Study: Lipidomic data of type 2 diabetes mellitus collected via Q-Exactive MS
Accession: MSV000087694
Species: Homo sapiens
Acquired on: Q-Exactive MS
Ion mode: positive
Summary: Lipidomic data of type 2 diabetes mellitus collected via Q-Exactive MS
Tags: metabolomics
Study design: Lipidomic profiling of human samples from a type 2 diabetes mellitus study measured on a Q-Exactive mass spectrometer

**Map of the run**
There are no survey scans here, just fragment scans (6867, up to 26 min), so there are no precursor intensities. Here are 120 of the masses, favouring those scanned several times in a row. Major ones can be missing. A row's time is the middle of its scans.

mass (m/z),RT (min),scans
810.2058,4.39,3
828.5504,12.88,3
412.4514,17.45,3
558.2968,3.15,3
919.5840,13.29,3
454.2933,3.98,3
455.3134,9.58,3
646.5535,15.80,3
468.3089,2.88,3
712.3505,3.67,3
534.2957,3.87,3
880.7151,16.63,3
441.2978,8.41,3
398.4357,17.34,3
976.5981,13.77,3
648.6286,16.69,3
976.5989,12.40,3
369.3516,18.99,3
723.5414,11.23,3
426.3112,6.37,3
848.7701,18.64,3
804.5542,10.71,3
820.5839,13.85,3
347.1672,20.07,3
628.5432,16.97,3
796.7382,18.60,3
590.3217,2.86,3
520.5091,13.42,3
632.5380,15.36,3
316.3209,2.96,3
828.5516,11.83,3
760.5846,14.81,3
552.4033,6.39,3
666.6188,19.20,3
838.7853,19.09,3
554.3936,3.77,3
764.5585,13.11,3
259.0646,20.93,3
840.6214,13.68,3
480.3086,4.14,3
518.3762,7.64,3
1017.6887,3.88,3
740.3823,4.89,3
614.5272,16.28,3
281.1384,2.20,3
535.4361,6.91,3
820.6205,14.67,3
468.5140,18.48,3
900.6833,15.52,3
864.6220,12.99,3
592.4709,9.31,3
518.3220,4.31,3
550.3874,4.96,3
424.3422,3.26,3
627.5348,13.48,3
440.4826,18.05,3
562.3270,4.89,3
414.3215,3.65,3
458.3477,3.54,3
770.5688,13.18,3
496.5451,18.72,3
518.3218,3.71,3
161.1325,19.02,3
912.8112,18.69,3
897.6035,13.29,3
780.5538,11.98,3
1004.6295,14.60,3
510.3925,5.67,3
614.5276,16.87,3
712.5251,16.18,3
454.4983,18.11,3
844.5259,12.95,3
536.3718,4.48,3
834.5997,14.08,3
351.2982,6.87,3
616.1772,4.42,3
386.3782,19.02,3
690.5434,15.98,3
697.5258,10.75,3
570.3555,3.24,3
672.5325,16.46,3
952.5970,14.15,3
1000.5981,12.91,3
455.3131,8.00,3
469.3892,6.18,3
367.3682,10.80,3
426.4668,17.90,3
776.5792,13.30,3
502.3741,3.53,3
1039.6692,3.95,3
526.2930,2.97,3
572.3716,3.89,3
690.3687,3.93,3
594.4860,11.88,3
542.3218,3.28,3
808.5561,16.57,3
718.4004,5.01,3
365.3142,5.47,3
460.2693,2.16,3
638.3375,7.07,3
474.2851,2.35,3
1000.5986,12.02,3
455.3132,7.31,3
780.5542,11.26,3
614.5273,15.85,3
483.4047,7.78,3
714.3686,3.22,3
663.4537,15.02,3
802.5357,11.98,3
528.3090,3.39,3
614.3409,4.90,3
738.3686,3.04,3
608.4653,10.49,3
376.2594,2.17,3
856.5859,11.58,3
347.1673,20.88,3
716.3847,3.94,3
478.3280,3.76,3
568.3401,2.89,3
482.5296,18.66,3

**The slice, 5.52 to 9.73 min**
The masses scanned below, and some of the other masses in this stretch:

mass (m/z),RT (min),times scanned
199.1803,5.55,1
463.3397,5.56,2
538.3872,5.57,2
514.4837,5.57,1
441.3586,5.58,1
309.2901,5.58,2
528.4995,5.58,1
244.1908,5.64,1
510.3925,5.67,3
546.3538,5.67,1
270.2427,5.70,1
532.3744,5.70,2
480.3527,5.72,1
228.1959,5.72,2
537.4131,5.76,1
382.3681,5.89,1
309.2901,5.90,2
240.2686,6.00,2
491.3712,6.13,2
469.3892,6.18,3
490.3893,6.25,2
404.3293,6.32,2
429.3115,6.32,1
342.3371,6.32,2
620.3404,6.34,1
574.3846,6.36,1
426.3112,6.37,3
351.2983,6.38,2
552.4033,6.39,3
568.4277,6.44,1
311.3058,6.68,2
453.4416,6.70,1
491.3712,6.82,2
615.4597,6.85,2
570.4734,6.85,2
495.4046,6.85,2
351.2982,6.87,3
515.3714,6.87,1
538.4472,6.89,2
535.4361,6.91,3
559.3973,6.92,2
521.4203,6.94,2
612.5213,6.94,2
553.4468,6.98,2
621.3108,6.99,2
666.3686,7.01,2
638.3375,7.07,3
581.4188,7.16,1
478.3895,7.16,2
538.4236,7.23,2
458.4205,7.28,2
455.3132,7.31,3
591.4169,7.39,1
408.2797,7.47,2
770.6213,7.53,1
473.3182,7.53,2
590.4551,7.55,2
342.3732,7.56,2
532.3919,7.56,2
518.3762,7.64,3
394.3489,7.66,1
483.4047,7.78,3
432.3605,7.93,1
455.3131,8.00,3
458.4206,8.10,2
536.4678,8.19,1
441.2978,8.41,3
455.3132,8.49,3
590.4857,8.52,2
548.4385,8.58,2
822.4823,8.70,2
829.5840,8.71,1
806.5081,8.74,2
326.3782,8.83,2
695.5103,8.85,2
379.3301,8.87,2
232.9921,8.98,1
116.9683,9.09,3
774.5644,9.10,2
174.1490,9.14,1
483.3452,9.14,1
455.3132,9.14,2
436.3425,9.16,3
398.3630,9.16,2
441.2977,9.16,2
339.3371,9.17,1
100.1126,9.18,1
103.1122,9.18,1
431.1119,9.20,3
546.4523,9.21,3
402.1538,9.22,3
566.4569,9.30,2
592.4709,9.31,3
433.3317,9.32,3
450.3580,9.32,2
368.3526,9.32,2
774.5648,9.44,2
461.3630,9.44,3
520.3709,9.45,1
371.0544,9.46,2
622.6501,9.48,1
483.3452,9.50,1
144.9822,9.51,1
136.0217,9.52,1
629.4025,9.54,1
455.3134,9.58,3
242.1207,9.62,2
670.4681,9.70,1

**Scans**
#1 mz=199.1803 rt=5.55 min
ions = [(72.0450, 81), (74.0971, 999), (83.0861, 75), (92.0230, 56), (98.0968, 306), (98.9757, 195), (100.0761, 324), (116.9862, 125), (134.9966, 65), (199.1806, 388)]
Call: C11H23N2O+; most likely C11H22N2O as [M+H]+. No structure assigned. (p = 0.96).
Possible structures for C11H22N2O [M+H]+ (probability):
- 3-cyclohexyl-1,1-diethylurea, CCN(CC)C(=O)NC1CCCCC1 0.13
- not listed 0.87
Peak formulas, by exact mass:
- 199.1806 = precursor
- 100.0761 = C5H10NO+ (loss of C6H13N)
- 98.0968 = C6H12N+
- 83.0861 = C6H11+
- 74.0971 = C4H12N+
- 72.0450 = C3H6NO+

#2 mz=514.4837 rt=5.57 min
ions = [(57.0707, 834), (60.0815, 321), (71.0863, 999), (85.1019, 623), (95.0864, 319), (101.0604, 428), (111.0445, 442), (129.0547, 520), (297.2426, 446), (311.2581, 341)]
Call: Composition C31H64NO4+; not identified further. (p = 1.00). Class: Fatty Acyls.
Peak formulas, by exact mass:
- 129.0547 = C6H9O3+
- 111.0445 = C6H7O2+
- 101.0604 = C5H9O2+
- 95.0864 = C7H11+
- 85.1019 = C6H13+
- 71.0863 = C5H11+
- 57.0707 = C4H9+

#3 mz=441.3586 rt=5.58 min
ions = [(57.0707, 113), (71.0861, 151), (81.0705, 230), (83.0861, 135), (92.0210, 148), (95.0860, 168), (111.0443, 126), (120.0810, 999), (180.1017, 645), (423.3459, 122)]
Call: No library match. Formula candidates: C27H45N4O+, score 0.26. Small ions: 120.0810 C8H10N+, 111.0443 C6H7O2+, 95.0860 C7H11+, 83.0861 C6H11+, 81.0705 C6H9+, 71.0861 C5H11+. Possible markers: 120.0810 (phenylalanine immonium).

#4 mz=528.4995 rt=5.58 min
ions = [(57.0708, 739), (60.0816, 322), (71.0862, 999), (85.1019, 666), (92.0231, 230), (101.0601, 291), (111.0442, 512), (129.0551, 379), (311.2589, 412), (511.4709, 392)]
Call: Composition C32H66NO4+; not identified further. (p = 1.00). Class: Fatty Acyls.
Peak formulas, by exact mass:
- 129.0551 = C6H9O3+
- 111.0442 = C6H7O2+
- 101.0601 = C5H9O2+
- 85.1019 = C6H13+
- 71.0862 = C5H11+
- 57.0708 = C4H9+

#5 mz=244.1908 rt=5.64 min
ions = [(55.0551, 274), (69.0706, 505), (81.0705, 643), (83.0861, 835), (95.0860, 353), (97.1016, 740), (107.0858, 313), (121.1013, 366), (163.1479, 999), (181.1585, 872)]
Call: C13H26NO3+; most likely C13H25NO3 as [M+H]+. No structure assigned. (p = 0.91). Class: Fatty Acyls.
Possible structures for C13H25NO3 [M+H]+ (probability):
- 13-amino-13-oxotridecanoic acid, NC(=O)CCCCCCCCCCCC(=O)O (in silico) 0.13
- not listed 0.87
Peak formulas, by exact mass:
- 181.1585 = C12H21O+ (loss of CH5NO2)
- 163.1479 = C12H19+
- 121.1013 = C9H13+
- 107.0858 = C8H11+
- 97.1016 = C7H13+
- 95.0860 = C7H11+
- 83.0861 = C6H11+
- 81.0705 = C6H9+
- 69.0706 = C5H9+
- 55.0551 = C4H7+

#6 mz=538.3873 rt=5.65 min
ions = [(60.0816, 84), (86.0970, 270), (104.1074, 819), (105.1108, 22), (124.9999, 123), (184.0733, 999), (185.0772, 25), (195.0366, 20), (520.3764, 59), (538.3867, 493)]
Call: [M+H]+ of LPC 19:0, C27H56NO7P (rule-based lipid annotation).
Peak formulas, by exact mass:
- 538.3867 = precursor
- 520.3764 = C27H55NO6P+ (loss of H2O)
- 184.0733 = C5H15NO4P+
- 124.9999 = C2H6O4P+
- 104.1074 = C5H14NO+
- 86.0970 = C5H12N+
- 60.0816 = C3H10N+

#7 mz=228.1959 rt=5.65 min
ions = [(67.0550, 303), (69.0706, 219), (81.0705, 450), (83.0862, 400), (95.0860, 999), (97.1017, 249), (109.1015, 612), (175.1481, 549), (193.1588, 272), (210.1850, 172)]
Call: Composition C13H26NO2+; not identified further. (p = 1.00). Class: Fatty Acyls.
Peak formulas, by exact mass:
- 210.1850 = C13H24NO+ (loss of H2O)
- 193.1588 = C13H21O+ (loss of H2O + NH3)
- 175.1481 = C13H19+ (loss of 2 H2O + NH3)
- 109.1015 = C8H13+
- 97.1017 = C7H13+
- 95.0860 = C7H11+
- 83.0862 = C6H11+
- 81.0705 = C6H9+
- 69.0706 = C5H9+
- 67.0550 = C5H7+

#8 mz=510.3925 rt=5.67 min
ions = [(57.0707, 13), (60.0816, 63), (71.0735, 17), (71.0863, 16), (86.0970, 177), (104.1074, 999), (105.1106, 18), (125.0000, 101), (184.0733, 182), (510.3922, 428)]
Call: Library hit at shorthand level: LPC O-18:0 | C26H56NO6P | [M+H]+. The spectrum gives chain length, not branching or attachment site. Belongs to ether lysophosphatidylcholine.
Peak formulas, by exact mass:
- 510.3922 = precursor
- 184.0733 = C5H15NO4P+
- 125.0000 = C2H6O4P+
- 104.1074 = C5H14NO+
- 86.0970 = C5H12N+
- 71.0863 = C5H11+
- 60.0816 = C3H10N+
- 57.0707 = C4H9+

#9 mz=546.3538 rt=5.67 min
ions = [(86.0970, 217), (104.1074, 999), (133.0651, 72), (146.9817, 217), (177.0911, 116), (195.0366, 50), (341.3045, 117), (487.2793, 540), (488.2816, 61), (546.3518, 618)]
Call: Lipid LPC 18:0 (C26H54NO7P, [M+Na]+), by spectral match. The spectrum gives chain length, not branching or attachment site. Belongs to lysophosphatidylcholine.
Peak formulas, by exact mass:
- 546.3518 = precursor
- 146.9817 = C2H5NaO4P+
- 104.1074 = C5H14NO+
- 86.0970 = C5H12N+

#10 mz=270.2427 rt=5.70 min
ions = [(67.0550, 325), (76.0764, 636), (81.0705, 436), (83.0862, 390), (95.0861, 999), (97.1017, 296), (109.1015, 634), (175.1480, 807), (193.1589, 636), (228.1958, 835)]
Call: Composition C16H32NO2+; not identified further. (p = 0.90).
Peak formulas, by exact mass:
- 228.1958 = C13H26NO2+ (loss of C3H6)
- 193.1589 = C13H21O+
- 175.1480 = C13H19+
- 109.1015 = C8H13+
- 97.1017 = C7H13+
- 95.0861 = C7H11+
- 83.0862 = C6H11+
- 81.0705 = C6H9+
- 76.0764 = C3H10NO+
- 67.0550 = C5H7+

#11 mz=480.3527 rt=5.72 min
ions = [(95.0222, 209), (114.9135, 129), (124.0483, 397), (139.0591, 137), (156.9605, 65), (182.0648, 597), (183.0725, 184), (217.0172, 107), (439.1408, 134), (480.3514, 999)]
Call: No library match. Formula: undetermined.

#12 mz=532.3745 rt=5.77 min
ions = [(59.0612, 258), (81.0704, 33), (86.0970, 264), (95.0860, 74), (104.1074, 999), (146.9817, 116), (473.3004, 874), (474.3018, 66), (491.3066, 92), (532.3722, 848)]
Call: Appears at about the same time as scan 8, and the two masses fit one molecule, C26H56NO6P, as [M+H]+ there and [M+Na]+ here. Tentative: LPC O-18:0 (C26H56NO6P, [M+Na]+). Belongs to ether lysophosphatidylcholine.
Peak formulas, by exact mass:
- 532.3722 = precursor
- 473.3004 = C23H47NaO6P+ (loss of C3H9N)
- 146.9817 = C2H5NaO4P+
- 104.1074 = C5H14NO+
- 86.0970 = C5H12N+

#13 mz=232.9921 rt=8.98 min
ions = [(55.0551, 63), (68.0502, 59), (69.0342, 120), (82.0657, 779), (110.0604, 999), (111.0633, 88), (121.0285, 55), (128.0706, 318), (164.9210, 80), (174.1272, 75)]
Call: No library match. Formula candidates: C7H10BrN2O2+, score 0.68. If right, neutral C7H9BrN2O2, [M+H]+. Assuming C7H10BrN2O2+: fragments: 128.0706 C6H10NO2+, 121.0285 C7H5O2+, 110.0604 C6H8NO+, 82.0657 C5H8N+, 69.0342 C4H5O+, 68.0502 C4H6N+, 55.0551 C4H7+.

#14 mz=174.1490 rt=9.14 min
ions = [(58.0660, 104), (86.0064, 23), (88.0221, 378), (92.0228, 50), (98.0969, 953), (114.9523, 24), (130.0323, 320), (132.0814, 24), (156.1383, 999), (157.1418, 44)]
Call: Composition C9H20NO2+; not identified further. (p = 1.00).
Peak formulas, by exact mass:
- 156.1383 = C9H18NO+ (loss of H2O)
- 98.0969 = C6H12N+ (loss of C3H8O2)
- 58.0660 = C3H8N+

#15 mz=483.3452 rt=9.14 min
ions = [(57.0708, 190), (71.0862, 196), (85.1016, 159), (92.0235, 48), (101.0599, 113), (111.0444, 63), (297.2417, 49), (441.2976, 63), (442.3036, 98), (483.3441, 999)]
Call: C29H48NaO4+; most likely C29H48O4 as [M+Na]+. No structure assigned. (p = 0.87). Class: Benzene and substituted derivatives. This ion alone may not settle the call.
Peak formulas, by exact mass:
- 483.3441 = precursor
- 297.2417 = C16H34NaO3+
- 111.0444 = C6H7O2+
- 101.0599 = C5H9O2+
- 85.1016 = C6H13+
- 71.0862 = C5H11+
- 57.0708 = C4H9+

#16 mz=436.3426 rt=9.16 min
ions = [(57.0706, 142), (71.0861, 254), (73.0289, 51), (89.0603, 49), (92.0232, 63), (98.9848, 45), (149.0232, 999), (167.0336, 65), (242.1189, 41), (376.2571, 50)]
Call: C26H46NO4+; most likely C26H42O4 as [M+NH4]+. No structure assigned. (p = 0.89). Class: Benzene and substituted derivatives.
Possible structures for C26H42O4 [M+NH4]+ (probability):
- Dinonyl phthalate, CCCCCCCCCOC(=O)c1ccccc1C(=O)OCCCCCCCCC 0.11
- Octyl decyl phthalate, CCCCCCCCCCOC(=O)c1ccccc1C(=O)OCCCCCCCC 0.05
- 1-O-heptyl 2-O-undecyl benzene-1,2-dicarboxylate, CCCCCCCCCCCOC(=O)c1ccccc1C(=O)OCCCCCCC 0.04
- bis(2-ethylheptyl) benzene-1,2-dicarboxylate, CCCCCC(CC)COC(=O)c1ccccc1C(=O)OCC(CC)CCCCC 0.03
- not listed 0.77
Peak formulas, by exact mass:
- 167.0336 = C8H7O4+
- 149.0232 = C8H5O3+
- 73.0289 = C3H5O2+
- 71.0861 = C5H11+
- 57.0706 = C4H9+

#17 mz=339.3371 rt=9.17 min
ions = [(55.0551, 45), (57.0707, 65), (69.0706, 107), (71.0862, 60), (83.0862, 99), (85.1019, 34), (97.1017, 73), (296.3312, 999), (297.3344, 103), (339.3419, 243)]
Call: Tentatively [(Z)-icos-11-enyl]urea, CCCCCCCCC=CCCCCCCCCCCNC(N)=O or a related isomer (C21H42N2O, [M+H]+). (p = 0.52). Class: Carboximidic acids and derivatives.
Peak formulas, by exact mass:
- 339.3419 = precursor
- 296.3312 = C20H42N+ (loss of HNCO)
- 97.1017 = C7H13+
- 83.0862 = C6H11+
- 71.0862 = C5H11+
- 69.0706 = C5H9+
- 57.0707 = C4H9+
- 55.0551 = C4H7+

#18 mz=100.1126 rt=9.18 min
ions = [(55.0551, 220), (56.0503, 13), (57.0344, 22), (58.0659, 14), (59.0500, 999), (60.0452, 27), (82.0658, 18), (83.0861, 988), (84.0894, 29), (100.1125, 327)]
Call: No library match. Formula: undetermined. Neutral losses: NH3 to 83.0861, C2H7N to 55.0551. Small ions: 83.0861 C6H11+.

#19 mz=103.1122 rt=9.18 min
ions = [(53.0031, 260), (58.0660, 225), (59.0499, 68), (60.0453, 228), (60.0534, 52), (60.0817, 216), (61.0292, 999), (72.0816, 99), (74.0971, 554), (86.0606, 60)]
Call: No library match. Formula: undetermined. Small ions: 74.0971 C4H12N+.

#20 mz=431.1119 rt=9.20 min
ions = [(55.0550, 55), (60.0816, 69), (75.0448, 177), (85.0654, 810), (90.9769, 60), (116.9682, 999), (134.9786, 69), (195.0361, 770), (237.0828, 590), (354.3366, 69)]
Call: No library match. Formula: undetermined. Small ions: 85.0654 C5H9O+, 75.0448 C3H7O2+.

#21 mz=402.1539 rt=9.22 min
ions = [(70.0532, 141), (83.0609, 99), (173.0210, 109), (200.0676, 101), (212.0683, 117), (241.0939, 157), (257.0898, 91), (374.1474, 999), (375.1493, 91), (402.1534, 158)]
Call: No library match. Formula: undetermined. Small ions: 83.0609 C4H7N2+.

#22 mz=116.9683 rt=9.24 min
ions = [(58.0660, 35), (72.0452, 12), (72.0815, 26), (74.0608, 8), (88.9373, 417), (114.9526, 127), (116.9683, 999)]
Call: Likely inorganic or metal-containing ion. (p = 0.80)

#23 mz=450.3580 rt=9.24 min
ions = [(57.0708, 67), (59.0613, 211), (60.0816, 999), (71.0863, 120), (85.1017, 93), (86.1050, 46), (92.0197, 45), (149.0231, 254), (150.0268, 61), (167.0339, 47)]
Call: Ion formula probably C27H48NO4+. This ion alone may not settle the call. (p = 0.84).
Peak formulas, by exact mass:
- 167.0339 = C8H7O4+
- 149.0231 = C8H5O3+
- 85.1017 = C6H13+
- 71.0863 = C5H11+
- 57.0708 = C4H9+

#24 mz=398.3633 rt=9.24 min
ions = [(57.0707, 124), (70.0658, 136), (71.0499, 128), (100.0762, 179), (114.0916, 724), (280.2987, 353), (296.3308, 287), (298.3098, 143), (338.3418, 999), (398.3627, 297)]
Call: C24H48NO3+; most likely C24H47NO3 as [M+H]+. No structure assigned. (p = 0.86). Class: Carboxylic acids and derivatives.
Peak formulas, by exact mass:
- 398.3627 = precursor
- 338.3418 = C22H44NO+ (loss of C2H4O2)
- 114.0916 = C6H12NO+
- 100.0762 = C5H10NO+
- 71.0499 = C4H7O+
- 70.0658 = C4H8N+
- 57.0707 = C4H9+

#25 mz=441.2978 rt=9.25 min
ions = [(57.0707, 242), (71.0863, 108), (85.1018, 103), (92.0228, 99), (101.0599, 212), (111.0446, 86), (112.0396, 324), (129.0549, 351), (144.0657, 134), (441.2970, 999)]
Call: C26H42NaO4+; most likely C26H42O4 as [M+Na]+. No structure assigned. (p = 0.87). Class: Benzene and substituted derivatives. This ion alone may not settle the call.
Peak formulas, by exact mass:
- 441.2970 = precursor
- 129.0549 = C6H9O3+
- 111.0446 = C6H7O2+
- 101.0599 = C5H9O2+
- 85.1018 = C6H13+
- 71.0863 = C5H11+
- 57.0707 = C4H9+

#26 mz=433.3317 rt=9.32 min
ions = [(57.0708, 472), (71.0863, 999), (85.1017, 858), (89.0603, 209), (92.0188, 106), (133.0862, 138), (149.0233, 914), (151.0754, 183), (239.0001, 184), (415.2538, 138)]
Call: C27H45O4+; most likely C27H44O4 as [M+H]+. No structure assigned. (p = 0.88). Class: Benzene and substituted derivatives.
Possible structures for C27H44O4 [M+H]+ (probability):
- CC(C)CCCCCCCOC(=O)c1ccccc1C(=O)OCCCCCCC(C)C 0.14
- 2-O-decyl 1-O-nonyl benzene-1,2-dicarboxylate, CCCCCCCCCCOC(=O)c1ccccc1C(=O)OCCCCCCCCC 0.09
- not listed 0.77
Peak formulas, by exact mass:
- 151.0754 = C9H11O2+
- 149.0233 = C8H5O3+
- 85.1017 = C6H13+
- 71.0863 = C5H11+
- 57.0708 = C4H9+

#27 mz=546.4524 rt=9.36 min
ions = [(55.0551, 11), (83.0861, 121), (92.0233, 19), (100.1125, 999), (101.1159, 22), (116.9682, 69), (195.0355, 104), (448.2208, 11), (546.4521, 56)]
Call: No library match. Formula candidates: C34H60NO4+, score 0.78. Assuming C34H60NO4+: assigned product ions: 100.1125 C6H14N+, 83.0861 C6H11+.

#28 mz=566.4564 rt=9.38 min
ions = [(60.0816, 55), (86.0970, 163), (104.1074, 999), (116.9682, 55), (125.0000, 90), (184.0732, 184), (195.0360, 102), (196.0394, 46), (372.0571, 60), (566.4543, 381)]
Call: Probably LPC O-22:0, C30H64NO6P, as [M+H]+. (p = 0.74).
Peak formulas, by exact mass:
- 566.4543 = precursor
- 184.0732 = C5H15NO4P+
- 125.0000 = C2H6O4P+
- 104.1074 = C5H14NO+
- 86.0970 = C5H12N+
- 60.0816 = C3H10N+

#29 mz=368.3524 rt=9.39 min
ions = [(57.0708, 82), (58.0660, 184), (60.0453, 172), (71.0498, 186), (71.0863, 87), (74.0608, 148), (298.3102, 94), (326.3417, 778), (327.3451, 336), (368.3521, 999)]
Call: Composition C23H46NO2+; not identified further.

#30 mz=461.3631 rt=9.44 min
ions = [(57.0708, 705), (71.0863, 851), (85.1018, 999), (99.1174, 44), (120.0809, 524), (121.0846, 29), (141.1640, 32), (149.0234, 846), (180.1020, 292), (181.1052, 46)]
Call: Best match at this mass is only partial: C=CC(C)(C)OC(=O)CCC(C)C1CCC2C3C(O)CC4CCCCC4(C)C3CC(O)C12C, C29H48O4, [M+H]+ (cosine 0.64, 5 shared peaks). Formula candidates: C29H49O4+, score 0.75. Assuming C29H49O4+: assigned ions: 149.0234 C8H5O3+, 99.1174 C7H15+, 85.1018 C6H13+, 71.0863 C5H11+, 57.0708 C4H9+.

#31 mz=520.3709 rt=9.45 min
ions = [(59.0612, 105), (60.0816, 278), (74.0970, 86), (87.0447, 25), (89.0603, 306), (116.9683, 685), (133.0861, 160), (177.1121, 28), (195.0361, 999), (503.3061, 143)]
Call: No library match. Formula: undetermined. Small ions: 133.0861 C6H13O3+, 89.0603 C4H9O2+, 74.0970 C4H12N+. Possible markers: 133.0861 (polyethylene glycol unit), 89.0603 (polyethylene glycol unit).

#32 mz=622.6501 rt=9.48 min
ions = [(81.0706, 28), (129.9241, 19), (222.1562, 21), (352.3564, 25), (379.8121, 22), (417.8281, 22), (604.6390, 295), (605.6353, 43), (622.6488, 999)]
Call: Composition C41H84NO2+; not identified further. This scan alone may not settle the call.

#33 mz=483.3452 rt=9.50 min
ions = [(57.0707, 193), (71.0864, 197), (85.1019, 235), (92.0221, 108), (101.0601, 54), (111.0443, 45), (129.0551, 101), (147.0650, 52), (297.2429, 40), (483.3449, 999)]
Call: C29H48NaO4+; most likely C29H48O4 as [M+Na]+. No structure assigned. (p = 0.86). Class: Benzene and substituted derivatives. This ion alone may not settle the call.
Peak formulas, by exact mass:
- 483.3449 = precursor
- 297.2429 = C18H33O3+
- 147.0650 = C6H11O4+
- 129.0551 = C6H9O3+
- 111.0443 = C6H7O2+
- 101.0601 = C5H9O2+
- 85.1019 = C6H13+
- 71.0864 = C5H11+
- 57.0707 = C4H9+

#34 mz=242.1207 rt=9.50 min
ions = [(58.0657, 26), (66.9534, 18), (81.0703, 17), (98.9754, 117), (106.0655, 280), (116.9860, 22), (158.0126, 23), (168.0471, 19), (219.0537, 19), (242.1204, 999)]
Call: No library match. Formula: undetermined. Small ions: 106.0655 C7H8N+, 81.0703 C6H9+, 58.0657 C3H8N+.

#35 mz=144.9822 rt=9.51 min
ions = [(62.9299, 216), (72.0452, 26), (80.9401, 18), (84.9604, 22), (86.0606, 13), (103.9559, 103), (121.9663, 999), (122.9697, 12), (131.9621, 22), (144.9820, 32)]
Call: Likely inorganic or metal-containing ion. (p = 0.80)

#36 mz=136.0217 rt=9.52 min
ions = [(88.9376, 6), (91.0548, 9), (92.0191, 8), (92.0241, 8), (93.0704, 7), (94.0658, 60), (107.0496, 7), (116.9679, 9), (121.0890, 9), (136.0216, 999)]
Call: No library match. Formula: undetermined.

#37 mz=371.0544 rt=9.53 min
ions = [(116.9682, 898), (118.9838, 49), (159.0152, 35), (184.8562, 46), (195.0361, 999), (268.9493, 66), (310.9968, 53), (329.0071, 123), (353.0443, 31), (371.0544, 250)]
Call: Likely metal adduct ion. (p = 0.78)

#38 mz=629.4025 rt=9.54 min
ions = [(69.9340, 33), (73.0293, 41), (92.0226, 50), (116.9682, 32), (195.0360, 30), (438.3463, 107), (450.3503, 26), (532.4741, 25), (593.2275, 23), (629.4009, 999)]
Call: Composition C35H58NaO8+; not identified further. This ion alone may not settle the call.

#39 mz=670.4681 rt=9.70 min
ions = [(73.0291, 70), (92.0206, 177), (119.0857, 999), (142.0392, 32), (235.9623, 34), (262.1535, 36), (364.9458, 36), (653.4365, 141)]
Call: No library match. Formula: undetermined. Small ions: 119.0857 C9H11+, 73.0291 C3H5O2+.

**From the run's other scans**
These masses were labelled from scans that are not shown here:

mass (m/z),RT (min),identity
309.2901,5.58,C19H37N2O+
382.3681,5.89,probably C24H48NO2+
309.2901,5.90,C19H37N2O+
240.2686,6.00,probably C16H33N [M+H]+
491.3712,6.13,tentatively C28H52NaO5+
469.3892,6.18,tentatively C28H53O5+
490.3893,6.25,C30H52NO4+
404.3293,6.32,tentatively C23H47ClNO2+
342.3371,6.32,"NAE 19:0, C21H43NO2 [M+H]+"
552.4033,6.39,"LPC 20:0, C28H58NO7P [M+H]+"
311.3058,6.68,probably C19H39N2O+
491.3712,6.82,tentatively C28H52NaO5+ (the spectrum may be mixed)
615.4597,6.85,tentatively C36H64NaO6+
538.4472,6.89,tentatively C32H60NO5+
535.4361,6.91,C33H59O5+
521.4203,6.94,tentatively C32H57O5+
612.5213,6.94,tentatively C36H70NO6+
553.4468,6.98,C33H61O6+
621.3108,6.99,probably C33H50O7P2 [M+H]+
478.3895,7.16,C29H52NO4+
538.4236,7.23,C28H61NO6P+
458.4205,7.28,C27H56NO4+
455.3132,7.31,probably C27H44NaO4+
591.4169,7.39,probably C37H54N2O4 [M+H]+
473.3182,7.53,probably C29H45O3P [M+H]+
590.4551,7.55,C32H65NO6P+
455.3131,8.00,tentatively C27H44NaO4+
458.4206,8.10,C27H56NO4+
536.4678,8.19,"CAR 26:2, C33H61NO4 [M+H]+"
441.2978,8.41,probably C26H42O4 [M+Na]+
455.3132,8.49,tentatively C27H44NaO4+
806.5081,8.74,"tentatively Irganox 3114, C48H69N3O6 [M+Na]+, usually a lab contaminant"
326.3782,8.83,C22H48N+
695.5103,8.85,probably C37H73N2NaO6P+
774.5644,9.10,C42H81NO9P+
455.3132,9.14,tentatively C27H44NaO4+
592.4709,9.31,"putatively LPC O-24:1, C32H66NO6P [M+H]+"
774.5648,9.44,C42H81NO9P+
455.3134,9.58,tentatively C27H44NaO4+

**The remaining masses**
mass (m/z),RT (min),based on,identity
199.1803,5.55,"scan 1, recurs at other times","probably C11H22N2O [M+H]+ (perhaps background, or a peak's tail)"
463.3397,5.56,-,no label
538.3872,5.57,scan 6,"LPC 19:0, C27H56NO7P [M+H]+"
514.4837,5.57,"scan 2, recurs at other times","C31H64NO4+ (perhaps background, or a peak's tail)"
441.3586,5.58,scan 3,no label
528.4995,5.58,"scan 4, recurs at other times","C32H66NO4+ (perhaps background, or a peak's tail)"
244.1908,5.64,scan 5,probably C13H25NO3 [M+H]+
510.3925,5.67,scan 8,"putatively LPC O-18:0, C26H56NO6P [M+H]+"
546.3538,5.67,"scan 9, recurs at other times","putatively LPC 18:0, C26H54NO7P [M+Na]+ (perhaps background, or a peak's tail)"
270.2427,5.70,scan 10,C16H32NO2+
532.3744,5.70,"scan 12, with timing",probably [M+Na]+ of the molecule that gives 510.3925 (putatively LPC O-18:0)
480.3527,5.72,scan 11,no label
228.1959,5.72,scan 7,C13H26NO2+
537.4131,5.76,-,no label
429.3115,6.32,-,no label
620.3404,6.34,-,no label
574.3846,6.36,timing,probably [M+Na]+ of the molecule that gives 552.4033 (LPC 20:0)
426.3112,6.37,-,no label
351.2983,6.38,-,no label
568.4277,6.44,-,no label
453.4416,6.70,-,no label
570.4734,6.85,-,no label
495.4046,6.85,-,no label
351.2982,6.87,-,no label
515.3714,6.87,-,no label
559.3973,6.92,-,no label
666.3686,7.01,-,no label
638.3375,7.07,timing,probably [M+NH4]+ of the molecule that gives 621.3108 (C33H50O7P2)
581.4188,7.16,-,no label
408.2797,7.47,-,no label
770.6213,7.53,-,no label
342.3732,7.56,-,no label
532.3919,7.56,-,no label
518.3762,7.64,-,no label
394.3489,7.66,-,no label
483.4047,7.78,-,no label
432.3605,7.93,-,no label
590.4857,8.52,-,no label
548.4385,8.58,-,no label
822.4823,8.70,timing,"probably [M+K]+ of the molecule that gives 806.5081 (tentatively Irganox 3114), usually a lab contaminant"
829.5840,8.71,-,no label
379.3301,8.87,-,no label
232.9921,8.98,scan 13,no label
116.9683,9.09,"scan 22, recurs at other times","probably an inorganic or metal-containing ion (perhaps background, or a peak's tail)"
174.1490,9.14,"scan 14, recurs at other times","C9H20NO2+ (perhaps background, or a peak's tail)"
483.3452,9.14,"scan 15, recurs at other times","probably C29H48O4 [M+Na]+ (perhaps background, or a peak's tail)"
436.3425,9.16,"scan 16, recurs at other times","probably C26H42O4 [M+NH4]+ (perhaps background, or a peak's tail)"
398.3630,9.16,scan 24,probably C24H47NO3 [M+H]+
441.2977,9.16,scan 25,probably C26H42O4 [M+Na]+
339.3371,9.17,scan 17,"tentatively [(Z)-icos-11-enyl]urea or an isomer, C21H42N2O [M+H]+"
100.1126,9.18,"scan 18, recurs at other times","no label (perhaps background, or a peak's tail)"
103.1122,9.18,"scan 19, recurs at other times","no label (perhaps background, or a peak's tail)"
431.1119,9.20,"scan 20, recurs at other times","no label (perhaps background, or a peak's tail)"
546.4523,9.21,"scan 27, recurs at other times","no label (perhaps background, or a peak's tail)"
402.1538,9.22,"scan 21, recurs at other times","no label (perhaps background, or a peak's tail)"
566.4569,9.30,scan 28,"likely LPC O-22:0, C30H64NO6P [M+H]+"
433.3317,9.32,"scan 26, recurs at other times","probably C27H44O4 [M+H]+ (perhaps background, or a peak's tail)"
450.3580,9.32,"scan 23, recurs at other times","tentatively C27H48NO4+ (perhaps background, or a peak's tail)"
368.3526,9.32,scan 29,probably C23H46NO2+
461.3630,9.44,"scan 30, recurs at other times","no label (perhaps background, or a peak's tail)"
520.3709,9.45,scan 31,no label
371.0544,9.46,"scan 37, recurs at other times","probably a metal adduct ion (perhaps background, or a peak's tail)"
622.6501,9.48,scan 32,probably C41H84NO2+
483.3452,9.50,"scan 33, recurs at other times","probably C29H48O4 [M+Na]+ (perhaps background, or a peak's tail)"
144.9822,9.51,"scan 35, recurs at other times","probably an inorganic or metal-containing ion (perhaps background, or a peak's tail)"
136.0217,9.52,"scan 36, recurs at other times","no label (perhaps background, or a peak's tail)"
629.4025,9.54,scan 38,probably C35H58NaO8+
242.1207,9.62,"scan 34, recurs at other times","no label (perhaps background, or a peak's tail)"
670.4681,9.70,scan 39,no label

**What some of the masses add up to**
- At 5.67 min, 2 masses probably come from one molecule, putatively LPC O-18:0 (C26H56NO6P): 510.3925 [M+H]+ and 532.3744 [M+Na]+.
- At 6.39 min, 2 masses probably come from one molecule, LPC 20:0 (C28H58NO7P): 552.4033 [M+H]+ and 574.3846 [M+Na]+.
- At 6.99 min, 2 masses probably come from one molecule, C33H50O7P2: 621.3108 [M+H]+ and 638.3375 [M+NH4]+.
- At 8.74 min, 2 masses probably come from one molecule, tentatively Irganox 3114 (C48H69N3O6), usually a lab contaminant: 806.5081 [M+Na]+ and 822.4823 [M+K]+.